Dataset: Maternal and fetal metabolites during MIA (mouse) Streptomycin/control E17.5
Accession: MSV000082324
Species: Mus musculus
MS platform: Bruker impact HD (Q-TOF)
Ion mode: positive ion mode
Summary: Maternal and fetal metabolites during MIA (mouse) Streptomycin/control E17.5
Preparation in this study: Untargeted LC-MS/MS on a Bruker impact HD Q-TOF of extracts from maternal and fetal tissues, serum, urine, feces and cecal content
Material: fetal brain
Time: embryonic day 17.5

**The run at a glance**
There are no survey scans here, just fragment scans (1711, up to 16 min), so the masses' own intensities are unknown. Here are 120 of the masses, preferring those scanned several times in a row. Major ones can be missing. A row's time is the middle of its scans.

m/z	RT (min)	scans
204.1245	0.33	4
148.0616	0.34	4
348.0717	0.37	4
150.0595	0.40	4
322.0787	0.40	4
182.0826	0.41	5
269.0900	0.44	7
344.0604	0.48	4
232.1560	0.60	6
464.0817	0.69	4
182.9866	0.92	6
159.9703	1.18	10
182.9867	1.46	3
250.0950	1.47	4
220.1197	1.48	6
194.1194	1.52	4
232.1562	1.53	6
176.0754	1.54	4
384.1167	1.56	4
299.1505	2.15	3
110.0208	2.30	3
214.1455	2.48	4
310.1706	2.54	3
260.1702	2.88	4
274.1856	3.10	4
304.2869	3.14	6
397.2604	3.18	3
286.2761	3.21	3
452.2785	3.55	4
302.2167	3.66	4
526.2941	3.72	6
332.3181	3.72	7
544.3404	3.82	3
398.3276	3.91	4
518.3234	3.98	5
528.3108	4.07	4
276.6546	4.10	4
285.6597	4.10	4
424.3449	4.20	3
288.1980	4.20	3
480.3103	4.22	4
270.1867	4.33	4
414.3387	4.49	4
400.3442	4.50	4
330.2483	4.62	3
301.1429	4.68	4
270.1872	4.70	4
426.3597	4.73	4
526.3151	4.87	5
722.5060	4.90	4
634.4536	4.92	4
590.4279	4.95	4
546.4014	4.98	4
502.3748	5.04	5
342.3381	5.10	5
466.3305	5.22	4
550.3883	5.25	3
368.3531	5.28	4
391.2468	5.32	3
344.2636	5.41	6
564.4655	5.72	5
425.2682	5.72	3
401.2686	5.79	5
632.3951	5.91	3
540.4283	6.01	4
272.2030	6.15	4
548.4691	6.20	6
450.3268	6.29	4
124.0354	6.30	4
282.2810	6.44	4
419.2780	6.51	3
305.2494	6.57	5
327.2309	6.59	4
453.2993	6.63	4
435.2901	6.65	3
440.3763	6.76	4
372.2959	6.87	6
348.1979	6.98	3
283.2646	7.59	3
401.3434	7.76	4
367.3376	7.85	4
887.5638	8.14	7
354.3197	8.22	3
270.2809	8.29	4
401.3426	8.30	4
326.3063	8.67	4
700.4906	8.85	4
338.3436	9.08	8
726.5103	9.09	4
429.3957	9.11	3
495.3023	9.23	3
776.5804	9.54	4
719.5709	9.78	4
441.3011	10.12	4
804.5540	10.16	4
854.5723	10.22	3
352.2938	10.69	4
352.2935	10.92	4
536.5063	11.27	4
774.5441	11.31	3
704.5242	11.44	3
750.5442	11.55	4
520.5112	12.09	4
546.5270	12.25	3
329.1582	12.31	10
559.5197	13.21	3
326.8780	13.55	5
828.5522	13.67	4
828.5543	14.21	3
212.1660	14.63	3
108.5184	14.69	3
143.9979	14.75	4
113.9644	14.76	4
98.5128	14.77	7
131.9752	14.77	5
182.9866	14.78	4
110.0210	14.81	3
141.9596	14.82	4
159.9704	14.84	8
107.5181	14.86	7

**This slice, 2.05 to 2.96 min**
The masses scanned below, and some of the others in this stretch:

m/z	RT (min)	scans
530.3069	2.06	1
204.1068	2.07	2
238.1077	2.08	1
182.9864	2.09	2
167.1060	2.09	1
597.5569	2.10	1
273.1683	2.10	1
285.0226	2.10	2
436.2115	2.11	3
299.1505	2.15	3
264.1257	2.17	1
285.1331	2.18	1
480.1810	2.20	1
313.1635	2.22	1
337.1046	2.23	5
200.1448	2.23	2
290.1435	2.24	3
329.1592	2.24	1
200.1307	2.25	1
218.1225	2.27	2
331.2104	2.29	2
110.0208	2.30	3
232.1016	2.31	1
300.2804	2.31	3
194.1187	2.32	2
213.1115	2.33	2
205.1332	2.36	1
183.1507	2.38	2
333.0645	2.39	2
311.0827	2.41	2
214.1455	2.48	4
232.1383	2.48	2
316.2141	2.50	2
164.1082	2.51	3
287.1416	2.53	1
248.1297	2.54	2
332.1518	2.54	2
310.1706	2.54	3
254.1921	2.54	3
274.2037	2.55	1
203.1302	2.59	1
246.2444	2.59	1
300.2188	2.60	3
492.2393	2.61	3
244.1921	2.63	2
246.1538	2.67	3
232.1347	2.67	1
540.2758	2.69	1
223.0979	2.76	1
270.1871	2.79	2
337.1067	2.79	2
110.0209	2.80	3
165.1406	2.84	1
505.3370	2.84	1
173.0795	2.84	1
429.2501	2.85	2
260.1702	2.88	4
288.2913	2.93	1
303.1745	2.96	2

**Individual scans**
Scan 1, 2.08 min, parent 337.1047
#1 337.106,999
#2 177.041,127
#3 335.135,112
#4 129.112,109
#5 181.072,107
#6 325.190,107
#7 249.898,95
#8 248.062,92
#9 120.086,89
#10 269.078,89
Best ion formula, uncertain: C15H22KO6+. This ion alone may not settle the call.

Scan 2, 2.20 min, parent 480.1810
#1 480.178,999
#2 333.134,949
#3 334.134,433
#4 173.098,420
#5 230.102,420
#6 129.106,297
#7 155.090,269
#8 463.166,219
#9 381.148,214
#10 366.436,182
Candidate ion formulas, none certain: C22H30N3O7S+ 0.09. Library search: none.

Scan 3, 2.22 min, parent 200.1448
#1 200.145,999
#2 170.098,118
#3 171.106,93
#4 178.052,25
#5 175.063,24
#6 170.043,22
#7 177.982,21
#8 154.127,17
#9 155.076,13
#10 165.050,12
C14H18N+; most likely C14H17N as [M+H]+. No structure assigned. Confidence 0.79.
Structure candidates for C14H17N [M+H]+, most likely first: 2,4-dimethyl-8-propylquinoline, CCCc1cccc2c(C)cc(C)nc12: 5%; 2,3-dimethyl-8-propylquinoline, CCCc1cccc2cc(C)c(C)nc12: 4%; 2-ethyl-3,6,7-trimethylquinoline, CCc1nc2cc(C)c(C)cc2cc1C: 3%; other: 88%
Peaks: 170.098 C12H12N+ (C2H6 lost); 200.145 C14H18N+ precursor

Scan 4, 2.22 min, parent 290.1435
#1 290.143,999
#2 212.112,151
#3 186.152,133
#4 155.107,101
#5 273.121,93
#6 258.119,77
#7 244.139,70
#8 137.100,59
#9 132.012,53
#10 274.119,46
Mass differences fit CH4O to 258.119, CH2O2 to 244.139. Formula: undetermined. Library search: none.

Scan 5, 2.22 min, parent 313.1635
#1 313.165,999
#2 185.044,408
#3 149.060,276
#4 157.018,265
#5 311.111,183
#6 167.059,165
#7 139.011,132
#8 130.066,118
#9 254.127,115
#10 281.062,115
Small ions: 130.066 C9H8N+. Often a marker: 130.066 (indole methylene); isomers are possible. Formula: undetermined. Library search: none.

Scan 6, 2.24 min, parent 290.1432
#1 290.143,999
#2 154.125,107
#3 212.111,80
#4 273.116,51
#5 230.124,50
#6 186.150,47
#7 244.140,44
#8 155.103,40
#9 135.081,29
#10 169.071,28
Best ion formula, uncertain: C13H24NO4S+.

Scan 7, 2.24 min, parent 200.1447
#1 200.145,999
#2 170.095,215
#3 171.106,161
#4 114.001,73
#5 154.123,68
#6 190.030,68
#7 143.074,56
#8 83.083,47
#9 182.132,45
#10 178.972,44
Composition C14H18N+; not identified further. A better scan would help confirm this.

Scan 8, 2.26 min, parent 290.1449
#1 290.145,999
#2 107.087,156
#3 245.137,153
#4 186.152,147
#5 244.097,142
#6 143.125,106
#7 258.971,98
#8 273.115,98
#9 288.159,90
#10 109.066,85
Small ions: 109.066 C7H9O+, 107.087 C8H11+. Formula: undetermined. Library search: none.

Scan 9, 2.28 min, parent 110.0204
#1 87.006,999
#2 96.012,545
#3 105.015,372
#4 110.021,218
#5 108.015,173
Reads as inorganic or metal-containing ion. A better scan would help confirm this. Confidence 0.77.

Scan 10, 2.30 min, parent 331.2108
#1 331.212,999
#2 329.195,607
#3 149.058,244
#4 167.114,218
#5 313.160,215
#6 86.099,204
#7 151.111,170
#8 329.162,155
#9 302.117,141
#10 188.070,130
Formula: undetermined. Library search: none.

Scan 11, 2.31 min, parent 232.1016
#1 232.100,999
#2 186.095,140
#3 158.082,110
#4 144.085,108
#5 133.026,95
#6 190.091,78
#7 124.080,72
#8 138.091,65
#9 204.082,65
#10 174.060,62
Best ion formula, uncertain: C10H18NO3S+. Confidence 0.76. Likely class: Carboxylic acids and derivatives. A better scan would help confirm this.
Structure candidates for C10H17NO3S [M+H]+, most likely first: CSCCC(NC(C)=CC(C)=O)C(=O)O (in silico): 13%; other: 87%
Peaks: 144.085 C7H14NS+ (C3H4O3 lost); 158.082 C7H12NO3+ (C3H6S lost); 174.060 C7H12NO2S+ (C3H6O lost); 186.095 C9H16NOS+ (CH2O2 lost); 190.091 C8H16NO2S+ (C2H2O lost); 232.100 C10H18NO3S+ precursor

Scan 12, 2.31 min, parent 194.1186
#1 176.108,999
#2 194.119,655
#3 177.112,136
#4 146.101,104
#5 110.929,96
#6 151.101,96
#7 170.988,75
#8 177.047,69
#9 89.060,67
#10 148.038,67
C11H16NO2+; most likely C11H15NO2 as [M+H]+. No structure assigned. Confidence 0.84.
Peaks: 176.108 C11H14NO+ (H2O lost); 194.119 C11H16NO2+ precursor

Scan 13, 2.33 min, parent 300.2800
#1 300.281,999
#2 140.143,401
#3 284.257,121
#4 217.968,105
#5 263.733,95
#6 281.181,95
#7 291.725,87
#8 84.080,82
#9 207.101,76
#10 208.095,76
Small ions: 84.080 C5H10N+. Often a marker: 84.080 (lysine or pipecolate immonium); isomers are possible. Formula: undetermined. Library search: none.

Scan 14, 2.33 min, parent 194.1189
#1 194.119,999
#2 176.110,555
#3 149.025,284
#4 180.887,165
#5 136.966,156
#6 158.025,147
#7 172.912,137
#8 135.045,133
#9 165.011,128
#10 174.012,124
Composition C11H16NO2+; not identified further. A better scan would help confirm this.

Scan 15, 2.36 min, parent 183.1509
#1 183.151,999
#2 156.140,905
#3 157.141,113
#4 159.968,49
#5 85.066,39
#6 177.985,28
C10H19N2O+; most likely C10H18N2O as [M+H]+. No structure assigned. A better scan would help confirm this. Confidence 0.81.
Peaks: 85.066 C5H9O+ (C5H10N2 lost); 156.140 C9H18NO+ (HCN lost); 183.151 C10H19N2O+ precursor

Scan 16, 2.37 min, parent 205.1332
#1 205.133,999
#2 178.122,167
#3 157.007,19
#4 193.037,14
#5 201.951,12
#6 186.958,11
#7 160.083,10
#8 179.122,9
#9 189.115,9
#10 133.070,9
Appears at about the same time as scan 15, and the two masses fit one molecule, C10H18N2O, as [M+H]+ there and [M+Na]+ here. So this ion is probably C10H18N2NaO+.
Peaks: 178.122 C9H17NNaO+ (HCN lost); 205.133 C10H18N2NaO+ precursor

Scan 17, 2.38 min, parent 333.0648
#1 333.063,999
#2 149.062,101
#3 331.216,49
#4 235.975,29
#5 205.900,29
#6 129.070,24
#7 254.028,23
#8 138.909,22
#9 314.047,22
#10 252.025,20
Composition C12H14N4NaO4S+; not identified further. This ion alone may not settle the call.

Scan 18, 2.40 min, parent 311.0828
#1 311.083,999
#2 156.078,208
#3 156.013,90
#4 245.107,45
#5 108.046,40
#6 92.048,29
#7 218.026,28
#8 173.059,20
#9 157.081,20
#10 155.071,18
Sulfadimethoxine, C12H14N4O4S, [M+H]+, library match (level 2). SMILES COc1cc(NS(=O)(=O)c2ccc(N)cc2)nc(OC)n1 The spectrum does not separate it from Sulfadoxine (COc1ncnc(NS(=O)(=O)c2ccc(N)cc2)c1OC).
Peaks: 108.046 C6H6NO+; 155.071 C8H11O3+; 156.013 C6H6NO2S+; 156.078 C6H10N3O2+; 311.083 C12H15N4O4S+ precursor

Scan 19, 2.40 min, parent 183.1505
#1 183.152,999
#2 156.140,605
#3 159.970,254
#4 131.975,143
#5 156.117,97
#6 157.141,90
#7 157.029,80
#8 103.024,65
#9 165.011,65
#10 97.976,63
Composition C10H19N2O+; not identified further. A better scan would help confirm this.

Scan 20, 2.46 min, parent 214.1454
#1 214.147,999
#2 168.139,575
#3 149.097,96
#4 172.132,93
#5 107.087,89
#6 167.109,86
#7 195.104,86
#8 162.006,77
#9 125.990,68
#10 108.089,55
Mass differences fit CH2O2 to 168.139. Candidate ion formulas, none certain: C11H20NO3+ 0.67. Top candidate: [M+H]+ of C11H19NO3. Under C11H20NO3+: fragments: 168.139 C10H18NO+, 167.109 C10H15O2+, 149.097 C10H13O+, 107.087 C8H11+. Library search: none.

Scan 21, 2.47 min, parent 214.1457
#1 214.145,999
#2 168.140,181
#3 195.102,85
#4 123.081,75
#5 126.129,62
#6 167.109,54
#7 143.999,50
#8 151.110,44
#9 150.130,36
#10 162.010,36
Best ion formula, uncertain: C11H20NO3+.

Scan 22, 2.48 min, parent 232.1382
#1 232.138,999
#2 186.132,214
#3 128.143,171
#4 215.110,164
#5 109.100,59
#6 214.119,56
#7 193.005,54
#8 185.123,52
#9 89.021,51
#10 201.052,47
Mass differences fit CH2O2 to 186.132. Candidate ion formulas, none certain: C11H22NO2S+ 0.65. Top candidate: [M+H]+ of C11H21NO2S. Under C11H22NO2S+: assigned product ions: 215.110 C11H19O2S+, 186.132 C10H20NS+, 128.143 C8H18N+. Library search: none.

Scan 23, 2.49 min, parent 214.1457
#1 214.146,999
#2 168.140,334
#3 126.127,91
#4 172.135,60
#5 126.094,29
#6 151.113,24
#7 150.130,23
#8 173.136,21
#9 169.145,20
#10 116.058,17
Best ion formula, uncertain: C11H20NO3+. Confidence 0.61.
Peaks: 126.127 C8H16N+ (C3H4O3 lost); 150.130 C10H16N+ (CH2O2 + H2O lost); 151.113 C10H15O+ (CH5NO2 lost); 168.140 C10H18NO+ (CH2O2 lost); 172.135 C9H18NO2+ (C2H2O lost); 214.146 C11H20NO3+ precursor

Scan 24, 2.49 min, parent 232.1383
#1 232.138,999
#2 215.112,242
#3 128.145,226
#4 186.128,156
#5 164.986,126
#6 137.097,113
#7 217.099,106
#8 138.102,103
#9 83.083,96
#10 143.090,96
Mass differences fit NH3 to 215.112. Formula: undetermined. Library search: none.

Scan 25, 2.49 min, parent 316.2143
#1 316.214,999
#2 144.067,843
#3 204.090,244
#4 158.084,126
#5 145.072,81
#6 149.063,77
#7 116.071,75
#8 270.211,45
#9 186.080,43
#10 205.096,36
C16H30NO5+; most likely C16H29NO5 as [M+H]+. No structure assigned. A better scan would help confirm this. Confidence 0.75.
Peaks: 116.071 C5H10NO2+; 144.067 C6H10NO3+; 316.214 C16H30NO5+ precursor

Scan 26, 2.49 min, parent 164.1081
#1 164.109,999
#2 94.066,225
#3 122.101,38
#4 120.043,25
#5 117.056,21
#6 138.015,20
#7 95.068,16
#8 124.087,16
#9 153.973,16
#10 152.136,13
C10H14NO+; most likely C10H13NO as [M+H]+. No structure assigned. Confidence 0.71.
Structure candidates for C10H13NO [M+H]+, most likely first: N-(2-ethylphenyl)acetamide, CCc1ccccc1NC(C)=O: 14%; N-(4-ethylphenyl)acetamide, CCc1ccc(NC(C)=O)cc1: 5%; 2-methyl-1,2,3,4-tetrahydroquinolin-8-ol, CC1CCc2cccc(O)c2N1: 3%; other: 78%
Peaks: 94.066 C6H8N+ (C4H6O lost); 164.109 C10H14NO+ precursor

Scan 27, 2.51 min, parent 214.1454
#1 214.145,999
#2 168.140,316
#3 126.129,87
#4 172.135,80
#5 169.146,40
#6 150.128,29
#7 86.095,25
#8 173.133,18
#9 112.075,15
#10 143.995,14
C11H20NO3+; most likely C11H19NO3 as [M+H]+. No structure assigned. A better scan would help confirm this. Confidence 0.74.
Peaks: 126.129 C8H16N+ (C3H4O3 lost); 150.128 C10H16N+ (CH2O2 + H2O lost); 168.140 C10H18NO+ (CH2O2 lost); 172.135 C9H18NO2+ (C2H2O lost); 214.145 C11H20NO3+ precursor

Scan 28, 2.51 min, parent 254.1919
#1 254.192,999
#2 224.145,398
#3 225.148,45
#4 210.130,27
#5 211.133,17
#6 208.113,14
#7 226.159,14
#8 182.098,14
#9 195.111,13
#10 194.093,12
Best ion formula, uncertain: C18H24N+. A better scan would help confirm this. Confidence 0.78.
Peaks: 210.130 C15H16N+ (C3H8 lost); 224.145 C16H18N+ (C2H6 lost); 254.192 C18H24N+ precursor

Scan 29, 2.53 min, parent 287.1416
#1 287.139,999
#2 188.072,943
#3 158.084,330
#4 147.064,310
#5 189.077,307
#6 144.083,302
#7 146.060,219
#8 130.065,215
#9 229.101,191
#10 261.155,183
Best ion formula, uncertain: C16H19N2O3+.

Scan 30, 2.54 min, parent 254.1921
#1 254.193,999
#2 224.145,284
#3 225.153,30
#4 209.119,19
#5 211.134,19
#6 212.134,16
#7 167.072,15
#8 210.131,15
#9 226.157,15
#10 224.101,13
Best ion formula, uncertain: C18H24N+. A better scan would help confirm this. Confidence 0.78.
Peaks: 224.145 C16H18N+ (C2H6 lost); 254.193 C18H24N+ precursor

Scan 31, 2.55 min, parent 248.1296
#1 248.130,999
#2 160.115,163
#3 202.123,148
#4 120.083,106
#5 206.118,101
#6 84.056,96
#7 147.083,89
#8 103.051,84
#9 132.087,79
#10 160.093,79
C14H18NO3+; most likely C14H17NO3 as [M+H]+. No structure assigned.

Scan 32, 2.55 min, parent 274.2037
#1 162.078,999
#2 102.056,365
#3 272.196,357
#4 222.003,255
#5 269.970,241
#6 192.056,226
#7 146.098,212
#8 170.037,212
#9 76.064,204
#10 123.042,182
Small ions: 102.056 C4H8NO2+. Formula: undetermined. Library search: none.

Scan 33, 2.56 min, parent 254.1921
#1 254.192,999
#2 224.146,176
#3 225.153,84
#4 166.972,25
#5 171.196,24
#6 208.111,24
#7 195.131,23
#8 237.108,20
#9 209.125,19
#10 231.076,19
Best ion formula, uncertain: C18H24N+. Confidence 0.66.
Peaks: 224.146 C16H18N+ (C2H6 lost); 254.192 C18H24N+ precursor

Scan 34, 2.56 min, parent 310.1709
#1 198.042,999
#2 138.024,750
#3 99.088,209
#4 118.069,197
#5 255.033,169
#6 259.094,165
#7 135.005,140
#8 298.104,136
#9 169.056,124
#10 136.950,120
Formula: undetermined. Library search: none.

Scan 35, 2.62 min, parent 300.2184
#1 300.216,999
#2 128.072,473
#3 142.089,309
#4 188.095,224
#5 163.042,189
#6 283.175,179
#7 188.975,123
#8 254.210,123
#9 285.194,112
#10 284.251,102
C16H30NO4+; most likely C16H29NO4 as [M+H]+. No structure assigned.

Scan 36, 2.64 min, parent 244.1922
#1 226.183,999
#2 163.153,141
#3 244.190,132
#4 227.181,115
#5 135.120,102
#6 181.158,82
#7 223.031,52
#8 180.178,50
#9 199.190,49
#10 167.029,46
C13H26NO3+; most likely C13H25NO3 as [M+H]+. No structure assigned. A better scan would help confirm this. Confidence 0.76.
Structure candidates for C13H25NO3 [M+H]+, most likely first: N-Undecanoylglycine, CCCCCCCCCCC(=O)NCC(=O)O: 11%; other: 89%
Peaks: 226.183 C13H24NO2+ (H2O lost); 244.190 C13H26NO3+ precursor

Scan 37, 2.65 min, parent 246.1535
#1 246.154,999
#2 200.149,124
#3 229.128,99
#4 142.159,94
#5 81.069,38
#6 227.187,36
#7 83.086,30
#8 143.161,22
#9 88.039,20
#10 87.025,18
C12H24NO2S+; most likely C12H23NO2S as [M+H]+. No structure assigned. Confidence 0.80.
Peaks: 83.086 C6H11+; 88.039 C3H6NO2+; 142.159 C9H20N+; 200.149 C11H22NS+ (CH2O2 lost); 229.128 C12H21O2S+ (NH3 lost); 246.154 C12H24NO2S+ precursor

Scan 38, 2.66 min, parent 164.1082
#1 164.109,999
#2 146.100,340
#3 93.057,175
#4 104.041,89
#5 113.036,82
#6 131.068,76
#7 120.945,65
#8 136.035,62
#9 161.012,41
Best ion formula, uncertain: C10H14NO+. A better scan would help confirm this.

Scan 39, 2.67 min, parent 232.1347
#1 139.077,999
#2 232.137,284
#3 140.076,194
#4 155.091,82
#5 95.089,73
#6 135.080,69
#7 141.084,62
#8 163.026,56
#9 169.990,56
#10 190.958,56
Best ion formula, uncertain: C14H18NO2+. Confidence 0.65. Likely class: Benzene and substituted derivatives.
Peaks: 135.080 C9H11O+ (C5H7NO lost); 139.077 C8H11O2+ (C6H7N lost); 232.137 C14H18NO2+ precursor

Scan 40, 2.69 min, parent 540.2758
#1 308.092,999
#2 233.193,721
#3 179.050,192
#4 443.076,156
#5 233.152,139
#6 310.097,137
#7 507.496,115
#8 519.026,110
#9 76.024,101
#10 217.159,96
C26H42N3O7S+; most likely C26H41N3O7S as [M+H]+. No structure assigned. Confidence 0.89. Likely class: Carboxylic acids and derivatives. A better scan would help confirm this.
Peaks: 217.159 C15H21O+; 233.152 C10H21N2O4+; 308.092 C10H18N3O6S+

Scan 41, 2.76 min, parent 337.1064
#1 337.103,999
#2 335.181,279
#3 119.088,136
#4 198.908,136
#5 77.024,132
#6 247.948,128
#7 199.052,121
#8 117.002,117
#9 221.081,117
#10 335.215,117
Small ions: 77.024 C2H5O3+. Formula: undetermined. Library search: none.

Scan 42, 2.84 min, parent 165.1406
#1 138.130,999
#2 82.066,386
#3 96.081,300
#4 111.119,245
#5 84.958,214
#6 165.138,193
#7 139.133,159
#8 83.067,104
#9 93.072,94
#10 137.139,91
Mass differences fit HCN to 138.130. Small ions: 96.081 C6H10N+, 82.066 C5H8N+. Formula: undetermined. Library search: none.

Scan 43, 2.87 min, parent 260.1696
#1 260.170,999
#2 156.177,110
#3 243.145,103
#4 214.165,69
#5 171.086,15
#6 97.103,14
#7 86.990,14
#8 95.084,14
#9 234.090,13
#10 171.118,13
Mass differences fit CH2O2 to 214.165. Small ions: 156.177 C10H22N+, 97.103 C7H13+. Formula: undetermined. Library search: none.

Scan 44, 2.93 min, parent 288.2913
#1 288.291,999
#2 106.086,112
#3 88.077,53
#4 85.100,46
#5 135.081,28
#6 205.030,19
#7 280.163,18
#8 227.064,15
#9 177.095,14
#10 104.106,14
Best ion formula, uncertain: C17H38NO2+.

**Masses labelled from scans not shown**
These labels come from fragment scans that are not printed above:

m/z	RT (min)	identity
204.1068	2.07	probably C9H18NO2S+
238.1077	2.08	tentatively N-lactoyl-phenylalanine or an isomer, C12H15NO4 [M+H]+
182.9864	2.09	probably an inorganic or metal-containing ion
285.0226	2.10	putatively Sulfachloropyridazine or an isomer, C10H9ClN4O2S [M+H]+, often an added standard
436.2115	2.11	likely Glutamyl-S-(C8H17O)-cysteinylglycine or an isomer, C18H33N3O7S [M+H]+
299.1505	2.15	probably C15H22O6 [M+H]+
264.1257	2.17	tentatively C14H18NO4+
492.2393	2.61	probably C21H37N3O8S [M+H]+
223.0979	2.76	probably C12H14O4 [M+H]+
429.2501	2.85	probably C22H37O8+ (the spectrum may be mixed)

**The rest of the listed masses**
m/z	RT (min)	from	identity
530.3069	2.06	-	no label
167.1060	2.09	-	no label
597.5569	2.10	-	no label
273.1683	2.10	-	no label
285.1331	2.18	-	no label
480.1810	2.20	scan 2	no label
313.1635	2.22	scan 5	no label
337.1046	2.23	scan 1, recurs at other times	tentatively C15H22KO6+ (perhaps background, or a peak's tail)
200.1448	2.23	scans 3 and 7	probably C14H17N [M+H]+
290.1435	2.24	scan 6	tentatively C13H24NO4S+
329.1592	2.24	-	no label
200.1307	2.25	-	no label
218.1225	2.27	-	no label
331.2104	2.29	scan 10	no label
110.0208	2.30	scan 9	probably an inorganic or metal-containing ion
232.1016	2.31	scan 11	tentatively C10H18NO3S+
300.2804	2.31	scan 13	no label
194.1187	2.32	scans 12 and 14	probably C11H15NO2 [M+H]+
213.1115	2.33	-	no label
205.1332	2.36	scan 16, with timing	probably [M+Na]+ of the molecule that gives 183.1507 (C10H18N2O)
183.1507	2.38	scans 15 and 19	probably C10H18N2O [M+H]+
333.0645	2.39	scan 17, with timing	probably [M+Na]+ of the molecule that gives 311.0827 (putatively Sulfadimethoxine or an isomer), often an added standard
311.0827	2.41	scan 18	putatively Sulfadimethoxine or an isomer, C12H14N4O4S [M+H]+, often an added standard
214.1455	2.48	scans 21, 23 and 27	probably C11H19NO3 [M+H]+
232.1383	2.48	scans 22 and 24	no label
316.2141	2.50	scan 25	probably C16H29NO5 [M+H]+
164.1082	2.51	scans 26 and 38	probably C10H13NO [M+H]+
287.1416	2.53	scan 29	tentatively C16H19N2O3+
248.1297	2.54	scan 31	probably C14H17NO3 [M+H]+
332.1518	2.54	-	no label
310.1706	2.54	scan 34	no label
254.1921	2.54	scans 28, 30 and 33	tentatively C18H24N+
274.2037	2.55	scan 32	no label
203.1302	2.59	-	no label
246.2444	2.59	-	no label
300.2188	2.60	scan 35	probably C16H29NO4 [M+H]+
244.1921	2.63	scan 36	probably C13H25NO3 [M+H]+
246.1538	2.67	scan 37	probably C12H23NO2S [M+H]+
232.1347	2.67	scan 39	tentatively C14H18NO2+
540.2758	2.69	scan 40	probably C26H41N3O7S [M+H]+
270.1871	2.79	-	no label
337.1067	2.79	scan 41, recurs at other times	no label (perhaps background, or a peak's tail)
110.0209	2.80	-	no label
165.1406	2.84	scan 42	no label
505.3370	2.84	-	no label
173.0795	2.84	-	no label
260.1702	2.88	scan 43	no label
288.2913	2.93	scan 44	tentatively C17H38NO2+
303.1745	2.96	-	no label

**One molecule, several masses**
- At 2.38 min, 2 masses probably come from one molecule, C10H18N2O: 183.1507 [M+H]+ and 205.1332 [M+Na]+.
- At 2.41 min, 2 masses probably come from one molecule, putatively Sulfadimethoxine or an isomer (C12H14N4O4S), often an added standard: 311.0827 [M+H]+ and 333.0645 [M+Na]+.